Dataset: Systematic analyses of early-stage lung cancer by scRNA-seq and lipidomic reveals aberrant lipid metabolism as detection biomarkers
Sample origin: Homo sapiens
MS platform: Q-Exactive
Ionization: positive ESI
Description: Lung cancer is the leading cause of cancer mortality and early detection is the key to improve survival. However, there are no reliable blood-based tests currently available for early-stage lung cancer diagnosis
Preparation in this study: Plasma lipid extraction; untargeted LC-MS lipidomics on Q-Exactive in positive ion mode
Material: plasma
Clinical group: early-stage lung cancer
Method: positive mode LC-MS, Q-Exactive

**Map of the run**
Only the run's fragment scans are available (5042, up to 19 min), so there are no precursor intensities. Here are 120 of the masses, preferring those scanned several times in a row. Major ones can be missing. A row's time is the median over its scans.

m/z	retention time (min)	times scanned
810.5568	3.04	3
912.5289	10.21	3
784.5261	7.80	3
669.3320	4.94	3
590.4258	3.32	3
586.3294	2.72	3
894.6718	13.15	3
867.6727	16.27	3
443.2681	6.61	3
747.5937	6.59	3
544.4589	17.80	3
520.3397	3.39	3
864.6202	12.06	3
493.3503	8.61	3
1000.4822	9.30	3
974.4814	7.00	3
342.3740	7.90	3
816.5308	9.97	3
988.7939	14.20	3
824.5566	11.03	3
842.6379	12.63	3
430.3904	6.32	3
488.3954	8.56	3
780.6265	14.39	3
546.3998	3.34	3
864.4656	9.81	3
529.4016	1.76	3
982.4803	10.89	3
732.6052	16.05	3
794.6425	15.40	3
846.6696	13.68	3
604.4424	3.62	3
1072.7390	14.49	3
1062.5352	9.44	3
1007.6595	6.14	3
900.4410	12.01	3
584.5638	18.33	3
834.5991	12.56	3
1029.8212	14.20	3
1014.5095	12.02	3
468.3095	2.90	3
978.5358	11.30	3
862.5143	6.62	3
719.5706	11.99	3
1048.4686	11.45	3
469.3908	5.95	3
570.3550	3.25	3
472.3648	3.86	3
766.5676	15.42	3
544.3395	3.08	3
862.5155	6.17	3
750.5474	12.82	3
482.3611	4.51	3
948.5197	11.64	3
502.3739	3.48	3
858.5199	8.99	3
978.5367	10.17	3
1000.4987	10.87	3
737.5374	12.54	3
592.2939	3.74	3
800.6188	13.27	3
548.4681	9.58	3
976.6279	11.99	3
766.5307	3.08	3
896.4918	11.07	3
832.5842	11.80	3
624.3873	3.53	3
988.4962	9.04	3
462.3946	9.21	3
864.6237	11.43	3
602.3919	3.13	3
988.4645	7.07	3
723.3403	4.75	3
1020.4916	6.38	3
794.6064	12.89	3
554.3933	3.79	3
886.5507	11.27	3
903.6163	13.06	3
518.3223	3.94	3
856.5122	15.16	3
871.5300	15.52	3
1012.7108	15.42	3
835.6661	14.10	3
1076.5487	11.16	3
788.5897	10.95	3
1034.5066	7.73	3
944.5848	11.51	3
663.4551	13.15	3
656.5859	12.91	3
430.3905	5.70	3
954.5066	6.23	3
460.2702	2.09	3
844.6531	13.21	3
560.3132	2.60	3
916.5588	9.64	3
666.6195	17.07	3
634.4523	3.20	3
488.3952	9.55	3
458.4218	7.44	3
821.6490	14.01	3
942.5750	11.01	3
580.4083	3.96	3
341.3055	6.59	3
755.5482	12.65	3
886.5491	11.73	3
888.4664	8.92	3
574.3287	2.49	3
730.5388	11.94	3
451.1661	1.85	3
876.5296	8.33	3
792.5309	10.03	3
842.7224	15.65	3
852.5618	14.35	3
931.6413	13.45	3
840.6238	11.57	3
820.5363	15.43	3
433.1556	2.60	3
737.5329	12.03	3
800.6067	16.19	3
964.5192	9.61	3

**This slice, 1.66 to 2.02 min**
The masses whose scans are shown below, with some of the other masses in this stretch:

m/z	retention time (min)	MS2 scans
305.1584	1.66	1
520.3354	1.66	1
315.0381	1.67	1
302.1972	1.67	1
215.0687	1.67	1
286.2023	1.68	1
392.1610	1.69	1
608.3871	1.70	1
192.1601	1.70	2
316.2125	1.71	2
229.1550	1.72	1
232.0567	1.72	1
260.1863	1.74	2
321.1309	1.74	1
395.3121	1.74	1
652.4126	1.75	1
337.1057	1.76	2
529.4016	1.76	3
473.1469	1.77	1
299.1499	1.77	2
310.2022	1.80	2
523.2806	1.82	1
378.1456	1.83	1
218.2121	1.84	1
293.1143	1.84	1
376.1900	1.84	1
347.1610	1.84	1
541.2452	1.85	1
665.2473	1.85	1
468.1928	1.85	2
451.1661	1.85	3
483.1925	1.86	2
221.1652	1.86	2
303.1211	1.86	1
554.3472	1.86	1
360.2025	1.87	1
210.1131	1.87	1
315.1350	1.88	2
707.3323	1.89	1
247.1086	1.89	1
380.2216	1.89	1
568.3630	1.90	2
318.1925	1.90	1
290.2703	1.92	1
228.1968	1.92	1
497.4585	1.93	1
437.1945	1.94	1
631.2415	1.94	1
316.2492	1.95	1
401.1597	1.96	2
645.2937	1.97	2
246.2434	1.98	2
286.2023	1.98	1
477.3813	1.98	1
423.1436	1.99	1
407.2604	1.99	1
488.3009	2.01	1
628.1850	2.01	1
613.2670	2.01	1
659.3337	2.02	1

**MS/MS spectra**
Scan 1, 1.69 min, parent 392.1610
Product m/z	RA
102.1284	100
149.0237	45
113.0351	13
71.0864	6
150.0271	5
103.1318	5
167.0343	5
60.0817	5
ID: Ion C21H27ClNO4+, likely [M+H]+ of C21H26ClNO4; structure open. A better scan would help confirm this.
Peak assignments: 167.0343 = C8H7O4+ | 149.0237 = C8H5O3+ | 102.1284 = C6H16N+ | 71.0864 = C5H11+ | 60.0817 = C3H10N+
Structure candidates for C21H26ClNO4 [M+H]+, most likely first: COc1cc(Cl)c(CC2c3cc(OC)c(OC)cc3CCN2C)cc1OC 0.13 | COc1cc2c(cc1OC)C(Cc1ccc(OC)c(OC)c1Cl)N(C)CC2 (in silico) 0.04 | none of these 0.83

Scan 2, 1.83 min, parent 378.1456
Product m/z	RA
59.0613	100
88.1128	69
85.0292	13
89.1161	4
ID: Tentative formulas, best first: C21H20N3O4+, score 0.59. The first would be C21H19N3O4 as [M+H]+. If C21H20N3O4+: peaks explained: 85.0292 C4H5O2+, 59.0613 C2H7N2+. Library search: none.

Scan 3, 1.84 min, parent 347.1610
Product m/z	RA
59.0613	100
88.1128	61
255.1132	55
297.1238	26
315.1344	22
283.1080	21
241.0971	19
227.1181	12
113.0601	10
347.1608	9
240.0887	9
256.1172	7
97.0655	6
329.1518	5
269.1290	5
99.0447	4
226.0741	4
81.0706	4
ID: Tentative formulas, best first: C18H23N2O5+, score 0.69. The first would be C18H22N2O5 as [M+H]+. If C18H23N2O5+: fragments: 329.1518 C18H21N2O4+, 315.1344 C17H19N2O4+, 297.1238 C17H17N2O3+, 283.1080 C16H15N2O3+, 269.1290 C16H17N2O2+, 255.1132 C15H15N2O2+, 241.0971 C14H13N2O2+, 240.0887 C11H14NO5+, 227.1181 C14H15N2O+, 113.0601 C6H9O2+, 99.0447 C5H7O2+, 97.0655 C6H9O+, 88.1128 C5H14N+, 81.0706 C6H9+, 59.0613 C2H7N2+. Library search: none.

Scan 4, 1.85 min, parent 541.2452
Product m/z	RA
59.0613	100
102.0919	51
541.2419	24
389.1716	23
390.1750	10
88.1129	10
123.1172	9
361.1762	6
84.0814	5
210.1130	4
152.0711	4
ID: Low-mass fragments fit 123.1172 C9H15+, 88.1129 C5H14N+, 59.0613 C2H7N2+. Formula: undetermined. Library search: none.

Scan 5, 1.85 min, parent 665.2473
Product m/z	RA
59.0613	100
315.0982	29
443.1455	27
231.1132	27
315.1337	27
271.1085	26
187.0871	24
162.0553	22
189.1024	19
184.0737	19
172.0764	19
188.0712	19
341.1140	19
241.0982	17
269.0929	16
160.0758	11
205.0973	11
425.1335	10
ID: Low-mass fragments fit 59.0613 C2H7N2+. Formula: undetermined. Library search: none.

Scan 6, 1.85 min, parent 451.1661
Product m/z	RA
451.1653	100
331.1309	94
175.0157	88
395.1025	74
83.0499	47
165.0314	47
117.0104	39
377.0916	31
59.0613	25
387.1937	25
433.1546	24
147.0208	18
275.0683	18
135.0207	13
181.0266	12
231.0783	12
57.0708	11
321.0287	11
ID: Tentative composition C19H33O8P2+.
Peak assignments: 451.1653 = precursor | 433.1546 = C19H31O7P2+ (loss of H2O) | 395.1025 = C15H25O8P2+ (loss of C4H8) | 377.0916 = C15H23O7P2+ (loss of C4H10O) | 321.0287 = C11H15O7P2+ | 231.0783 = C10H16O4P+ | 181.0266 = C5H10O5P+ | 175.0157 = C6H8O4P+ | 165.0314 = C5H10O4P+ | 147.0208 = C5H8O3P+ | 135.0207 = C4H8O3P+ | 83.0499 = C5H7O+ | 57.0708 = C4H9+

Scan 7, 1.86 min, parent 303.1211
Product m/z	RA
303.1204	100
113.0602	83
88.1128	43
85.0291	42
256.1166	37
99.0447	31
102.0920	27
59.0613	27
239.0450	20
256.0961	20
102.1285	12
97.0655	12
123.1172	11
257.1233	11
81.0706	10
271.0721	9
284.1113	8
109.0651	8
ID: Low-mass fragments fit 123.1172 C9H15+, 102.1285 C6H16N+, 88.1128 C5H14N+, 85.0291 C4H5O2+, 81.0706 C6H9+, 59.0613 C2H7N2+. Formula: undetermined. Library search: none.

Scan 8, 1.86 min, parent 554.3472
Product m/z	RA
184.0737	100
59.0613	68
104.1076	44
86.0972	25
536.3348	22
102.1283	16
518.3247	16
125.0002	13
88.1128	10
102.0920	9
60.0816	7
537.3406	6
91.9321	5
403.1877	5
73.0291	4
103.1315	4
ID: A weak lead: PC 18:0;O, C26H52NO9P, [M+H]+.
Peak assignments: 536.3348 = C26H51NO8P+ (loss of H2O) | 518.3247 = C26H49NO7P+ (loss of 2 H2O) | 125.0002 = C2H6O4P+ | 104.1076 = C5H14NO+ | 102.1283 = C6H16N+ | 102.0920 = C5H12NO+ | 88.1128 = C5H14N+ | 86.0972 = C5H12N+ | 73.0291 = C3H5O2+ | 60.0816 = C3H10N+

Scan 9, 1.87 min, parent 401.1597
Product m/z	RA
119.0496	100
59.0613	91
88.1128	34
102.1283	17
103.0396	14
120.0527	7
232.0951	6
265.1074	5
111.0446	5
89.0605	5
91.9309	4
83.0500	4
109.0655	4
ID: Ion C22H25O7+, likely [M+H]+ of C22H24O7; structure open. Some main peaks are unassigned, so the spectrum may be mixed.

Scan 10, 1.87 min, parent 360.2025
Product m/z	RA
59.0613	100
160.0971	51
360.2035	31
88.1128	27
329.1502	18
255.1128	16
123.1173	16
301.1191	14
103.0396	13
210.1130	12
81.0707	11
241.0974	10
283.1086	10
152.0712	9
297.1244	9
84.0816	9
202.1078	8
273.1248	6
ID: Tentative composition C17H30NO7+. The call may need more than this one scan.
Peak assignments: 360.2035 = precursor | 255.1128 = C12H17NO5+• | 210.1130 = C11H16NO3+ | 202.1078 = C9H16NO4+ | 160.0971 = C7H14NO3+ | 152.0712 = C8H10NO2+ | 123.1173 = C9H15+ | 103.0396 = C4H7O3+ | 81.0707 = C6H9+

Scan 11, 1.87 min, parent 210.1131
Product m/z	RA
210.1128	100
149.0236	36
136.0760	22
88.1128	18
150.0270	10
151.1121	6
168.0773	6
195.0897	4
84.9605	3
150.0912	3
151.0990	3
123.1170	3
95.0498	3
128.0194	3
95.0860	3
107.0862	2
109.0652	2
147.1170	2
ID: Tentative composition C11H16NO3+.

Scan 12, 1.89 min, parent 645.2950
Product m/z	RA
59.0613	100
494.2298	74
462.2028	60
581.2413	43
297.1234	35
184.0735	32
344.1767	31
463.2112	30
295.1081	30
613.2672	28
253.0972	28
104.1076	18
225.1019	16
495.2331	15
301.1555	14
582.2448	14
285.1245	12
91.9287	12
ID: Low-mass fragments fit 104.1076 C5H14NO+, 59.0613 C2H7N2+. Commonly read as 104.1076 (choline), though other structures fit. Formula: undetermined. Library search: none.

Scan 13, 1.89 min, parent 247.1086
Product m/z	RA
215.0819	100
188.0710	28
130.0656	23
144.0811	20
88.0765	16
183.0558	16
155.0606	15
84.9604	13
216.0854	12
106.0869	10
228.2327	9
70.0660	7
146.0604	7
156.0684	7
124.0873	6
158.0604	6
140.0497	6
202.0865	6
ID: Ion C13H15N2O3+, likely [M+H]+ of C13H14N2O3; structure open.
Peak assignments: 215.0819 = C12H11N2O2+ (loss of CH4O) | 202.0865 = C12H12NO2+ (loss of CH3NO) | 188.0710 = C11H10NO2+ (loss of C2H5NO) | 183.0558 = C11H7N2O+ | 158.0604 = C10H8NO+ (loss of C3H7NO2) | 155.0606 = C10H7N2+ (loss of C3H8O3) | 146.0604 = C9H8NO+ | 144.0811 = C10H10N+ | 140.0497 = C10H6N+ | 130.0656 = C9H8N+ | 88.0765 = C4H10NO+ | 70.0660 = C4H8N+

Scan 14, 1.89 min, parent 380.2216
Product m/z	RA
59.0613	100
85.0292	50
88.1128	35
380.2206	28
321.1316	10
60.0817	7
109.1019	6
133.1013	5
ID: Tentative composition C24H30NO3+. This ion alone may not settle the call.

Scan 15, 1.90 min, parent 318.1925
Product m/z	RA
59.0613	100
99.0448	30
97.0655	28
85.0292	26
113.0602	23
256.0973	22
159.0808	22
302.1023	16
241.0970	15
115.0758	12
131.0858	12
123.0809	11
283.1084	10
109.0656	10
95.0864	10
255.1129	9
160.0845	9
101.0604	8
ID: Tentative composition C15H28NO6+. A better scan would help confirm this.
Peak assignments: 159.0808 = C11H11O+ | 131.0858 = C10H11+ | 123.0809 = C8H11O+ | 115.0758 = C6H11O2+ | 113.0602 = C6H9O2+ | 109.0656 = C7H9O+ | 101.0604 = C5H9O2+ | 99.0448 = C5H7O2+ | 97.0655 = C6H9O+ | 95.0864 = C7H11+ | 85.0292 = C4H5O2+
Structure candidates for C15H24O6 [M+NH4]+, most likely first: 2-[2-(2-prop-2-enoyloxypropoxy)propoxy]propyl prop-2-enoate, C=CC(=O)OCC(C)OCC(C)OCC(C)OC(=O)C=C 0.18 | C=CC(=O)OCC(C)OCC(C)OC(C)COC(=O)C=C 0.06 | C=CC(=O)OC(C)COCC(C)OCC(C)OC(=O)C=C 0.04 | none of these 0.72

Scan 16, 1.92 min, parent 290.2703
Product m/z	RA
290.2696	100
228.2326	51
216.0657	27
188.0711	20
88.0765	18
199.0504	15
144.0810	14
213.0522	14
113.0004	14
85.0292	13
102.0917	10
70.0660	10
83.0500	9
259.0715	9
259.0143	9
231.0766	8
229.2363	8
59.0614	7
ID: Tentative composition C16H36NO3+. A better scan would help confirm this.

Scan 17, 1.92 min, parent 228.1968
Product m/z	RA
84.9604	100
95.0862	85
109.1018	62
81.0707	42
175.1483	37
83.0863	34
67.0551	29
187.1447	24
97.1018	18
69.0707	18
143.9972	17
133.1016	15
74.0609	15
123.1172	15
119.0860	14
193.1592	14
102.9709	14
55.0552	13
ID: Ion C13H26NO2+, likely [M+H]+ of C13H25NO2; structure open.
Peak assignments: 193.1592 = C13H21O+ (loss of H2O + NH3) | 175.1483 = C13H19+ (loss of 2 H2O + NH3) | 133.1016 = C10H13+ | 123.1172 = C9H15+ | 119.0860 = C9H11+ | 109.1018 = C8H13+ | 97.1018 = C7H13+ | 95.0862 = C7H11+ | 83.0863 = C6H11+ | 81.0707 = C6H9+ | 74.0609 = C3H8NO+ | 69.0707 = C5H9+ | 67.0551 = C5H7+ | 55.0552 = C4H7+
Structure candidates for C13H25NO2 [M+H]+, most likely first: 1-(heptan-2-ylamino)cyclopentane-1-carboxylic acid, CCCCCC(C)NC1(C(=O)O)CCCC1 0.07 | none of these 0.93

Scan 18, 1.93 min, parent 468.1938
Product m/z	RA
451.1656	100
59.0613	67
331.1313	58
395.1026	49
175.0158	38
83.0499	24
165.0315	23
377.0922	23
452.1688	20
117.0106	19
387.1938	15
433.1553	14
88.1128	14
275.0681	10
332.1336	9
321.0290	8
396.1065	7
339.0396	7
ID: Low-mass fragments fit 88.1128 C5H14N+, 59.0613 C2H7N2+. Formula: undetermined. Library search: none.

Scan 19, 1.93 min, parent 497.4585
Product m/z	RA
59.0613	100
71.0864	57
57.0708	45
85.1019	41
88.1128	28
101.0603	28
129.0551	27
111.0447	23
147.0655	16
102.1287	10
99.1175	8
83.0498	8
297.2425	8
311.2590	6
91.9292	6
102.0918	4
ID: The ion is C31H61O4+. Class: Fatty Acyls.
Peak assignments: 311.2590 = C19H35O3+ | 297.2425 = C18H33O3+ | 147.0655 = C6H11O4+ | 129.0551 = C6H9O3+ | 111.0447 = C6H7O2+ | 101.0603 = C5H9O2+ | 99.1175 = C7H15+ | 85.1019 = C6H13+ | 83.0498 = C5H7O+ | 71.0864 = C5H11+ | 57.0708 = C4H9+

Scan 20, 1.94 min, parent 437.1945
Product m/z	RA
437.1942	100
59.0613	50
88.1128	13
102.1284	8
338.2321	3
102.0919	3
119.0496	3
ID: Low-mass fragments fit 102.1284 C6H16N+, 88.1128 C5H14N+, 59.0613 C2H7N2+. Formula: undetermined. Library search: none.

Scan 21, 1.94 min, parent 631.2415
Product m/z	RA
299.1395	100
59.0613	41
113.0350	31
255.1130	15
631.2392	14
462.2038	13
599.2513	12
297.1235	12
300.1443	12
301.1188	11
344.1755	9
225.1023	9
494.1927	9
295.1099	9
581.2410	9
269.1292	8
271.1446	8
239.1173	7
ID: Ion C33H35N4O9+, likely [M+H]+ of C33H34N4O9; structure open.
Peak assignments: 631.2392 = precursor | 494.1927 = C26H28N3O7+ | 462.2038 = C26H28N3O5+ | 301.1188 = C16H17N2O4+ | 299.1395 = C17H19N2O3+ | 297.1235 = C17H17N2O3+ | 295.1099 = C17H15N2O3+ | 271.1446 = C16H19N2O2+ | 269.1292 = C16H17N2O2+ | 255.1130 = C15H15N2O2+ | 225.1023 = C14H13N2O+ | 113.0350 = C4H5N2O2+ | 59.0613 = C2H7N2+

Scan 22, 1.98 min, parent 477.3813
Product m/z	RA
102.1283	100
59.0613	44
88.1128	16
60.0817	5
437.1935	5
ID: Low-mass fragments fit 102.1283 C6H16N+, 88.1128 C5H14N+, 59.0613 C2H7N2+. Tentative formulas, best first: C27H49N4O3+, score 0.31. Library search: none.

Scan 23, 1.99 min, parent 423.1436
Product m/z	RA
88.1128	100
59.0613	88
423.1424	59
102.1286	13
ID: Appears at about the same time as scan 9, and together they fit one molecule, C22H24O7, as [M+H]+ there and [M+Na]+ here. That would make the ion C22H24NaO7+.

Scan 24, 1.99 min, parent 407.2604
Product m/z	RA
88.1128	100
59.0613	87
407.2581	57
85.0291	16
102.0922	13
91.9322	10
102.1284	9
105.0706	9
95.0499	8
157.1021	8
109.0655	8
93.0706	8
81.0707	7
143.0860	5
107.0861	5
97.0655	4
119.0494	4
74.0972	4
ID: Low-mass fragments fit 157.1021 C12H13+, 105.0706 C8H9+, 102.1284 C6H16N+, 93.0706 C7H9+, 88.1128 C5H14N+, 85.0291 C4H5O2+, 81.0707 C6H9+, 59.0613 C2H7N2+. Formula: undetermined. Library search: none.

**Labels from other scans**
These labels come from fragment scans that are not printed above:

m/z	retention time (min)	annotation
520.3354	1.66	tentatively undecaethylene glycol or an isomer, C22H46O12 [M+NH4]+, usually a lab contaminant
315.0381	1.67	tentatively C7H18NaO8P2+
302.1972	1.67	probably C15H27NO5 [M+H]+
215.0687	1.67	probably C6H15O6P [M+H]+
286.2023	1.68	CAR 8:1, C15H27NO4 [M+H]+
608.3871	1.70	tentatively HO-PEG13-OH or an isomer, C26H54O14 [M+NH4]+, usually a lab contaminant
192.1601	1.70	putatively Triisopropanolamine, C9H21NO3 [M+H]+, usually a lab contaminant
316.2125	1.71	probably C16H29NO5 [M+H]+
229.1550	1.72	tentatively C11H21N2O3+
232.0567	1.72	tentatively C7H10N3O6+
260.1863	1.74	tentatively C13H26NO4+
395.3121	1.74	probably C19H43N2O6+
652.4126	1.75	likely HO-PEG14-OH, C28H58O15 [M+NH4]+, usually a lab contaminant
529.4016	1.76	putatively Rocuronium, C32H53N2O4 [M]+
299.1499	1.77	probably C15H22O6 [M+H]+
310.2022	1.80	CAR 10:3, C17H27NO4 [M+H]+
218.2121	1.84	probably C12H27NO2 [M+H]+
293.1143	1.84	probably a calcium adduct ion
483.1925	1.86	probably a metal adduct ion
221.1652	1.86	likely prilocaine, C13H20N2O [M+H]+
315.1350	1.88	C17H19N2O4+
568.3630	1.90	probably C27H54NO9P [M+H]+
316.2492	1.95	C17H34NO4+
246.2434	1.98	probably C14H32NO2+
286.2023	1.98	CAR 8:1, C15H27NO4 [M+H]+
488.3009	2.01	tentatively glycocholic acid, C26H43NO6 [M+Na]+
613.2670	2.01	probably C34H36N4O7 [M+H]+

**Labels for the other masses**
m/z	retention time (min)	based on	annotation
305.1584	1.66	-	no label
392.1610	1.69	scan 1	probably C21H26ClNO4 [M+H]+
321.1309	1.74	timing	probably [M+Na]+ of the molecule that gives 299.1499 (C15H22O6)
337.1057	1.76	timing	probably [M+K]+ of the molecule that gives 299.1499 (C15H22O6)
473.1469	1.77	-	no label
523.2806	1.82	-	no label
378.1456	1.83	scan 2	no label
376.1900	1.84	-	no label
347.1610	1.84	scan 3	no label
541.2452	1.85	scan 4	no label
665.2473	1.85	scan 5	no label
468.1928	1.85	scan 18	no label
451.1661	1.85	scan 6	tentatively C19H33O8P2+
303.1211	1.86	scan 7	no label
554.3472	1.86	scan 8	tentatively PC 18:0;O, C26H52NO9P [M+H]+
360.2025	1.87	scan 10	tentatively C17H30NO7+
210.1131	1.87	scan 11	tentatively C11H16NO3+
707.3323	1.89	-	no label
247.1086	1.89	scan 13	probably C13H14N2O3 [M+H]+
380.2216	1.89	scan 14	tentatively C24H30NO3+
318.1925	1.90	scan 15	tentatively C15H28NO6+
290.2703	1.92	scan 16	tentatively C16H36NO3+
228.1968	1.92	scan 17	probably C13H25NO2 [M+H]+
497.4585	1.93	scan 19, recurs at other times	C31H61O4+ (perhaps background, or a peak's tail)
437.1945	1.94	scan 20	no label
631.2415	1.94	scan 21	probably C33H34N4O9 [M+H]+
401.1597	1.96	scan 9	probably C22H24O7 [M+H]+ (the spectrum may be mixed)
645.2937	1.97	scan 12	no label
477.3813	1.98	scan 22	no label
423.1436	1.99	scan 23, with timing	probably [M+Na]+ of the molecule that gives 401.1597 (C22H24O7)
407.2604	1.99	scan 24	no label
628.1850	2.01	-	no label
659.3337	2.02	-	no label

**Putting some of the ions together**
- At 1.77 min, 3 masses probably come from one molecule, C15H22O6: 299.1499 [M+H]+, 321.1309 [M+Na]+ and 337.1057 [M+K]+.
- At 1.96 min, 2 masses probably come from one molecule, C22H24O7: 401.1597 [M+H]+ and 423.1436 [M+Na]+.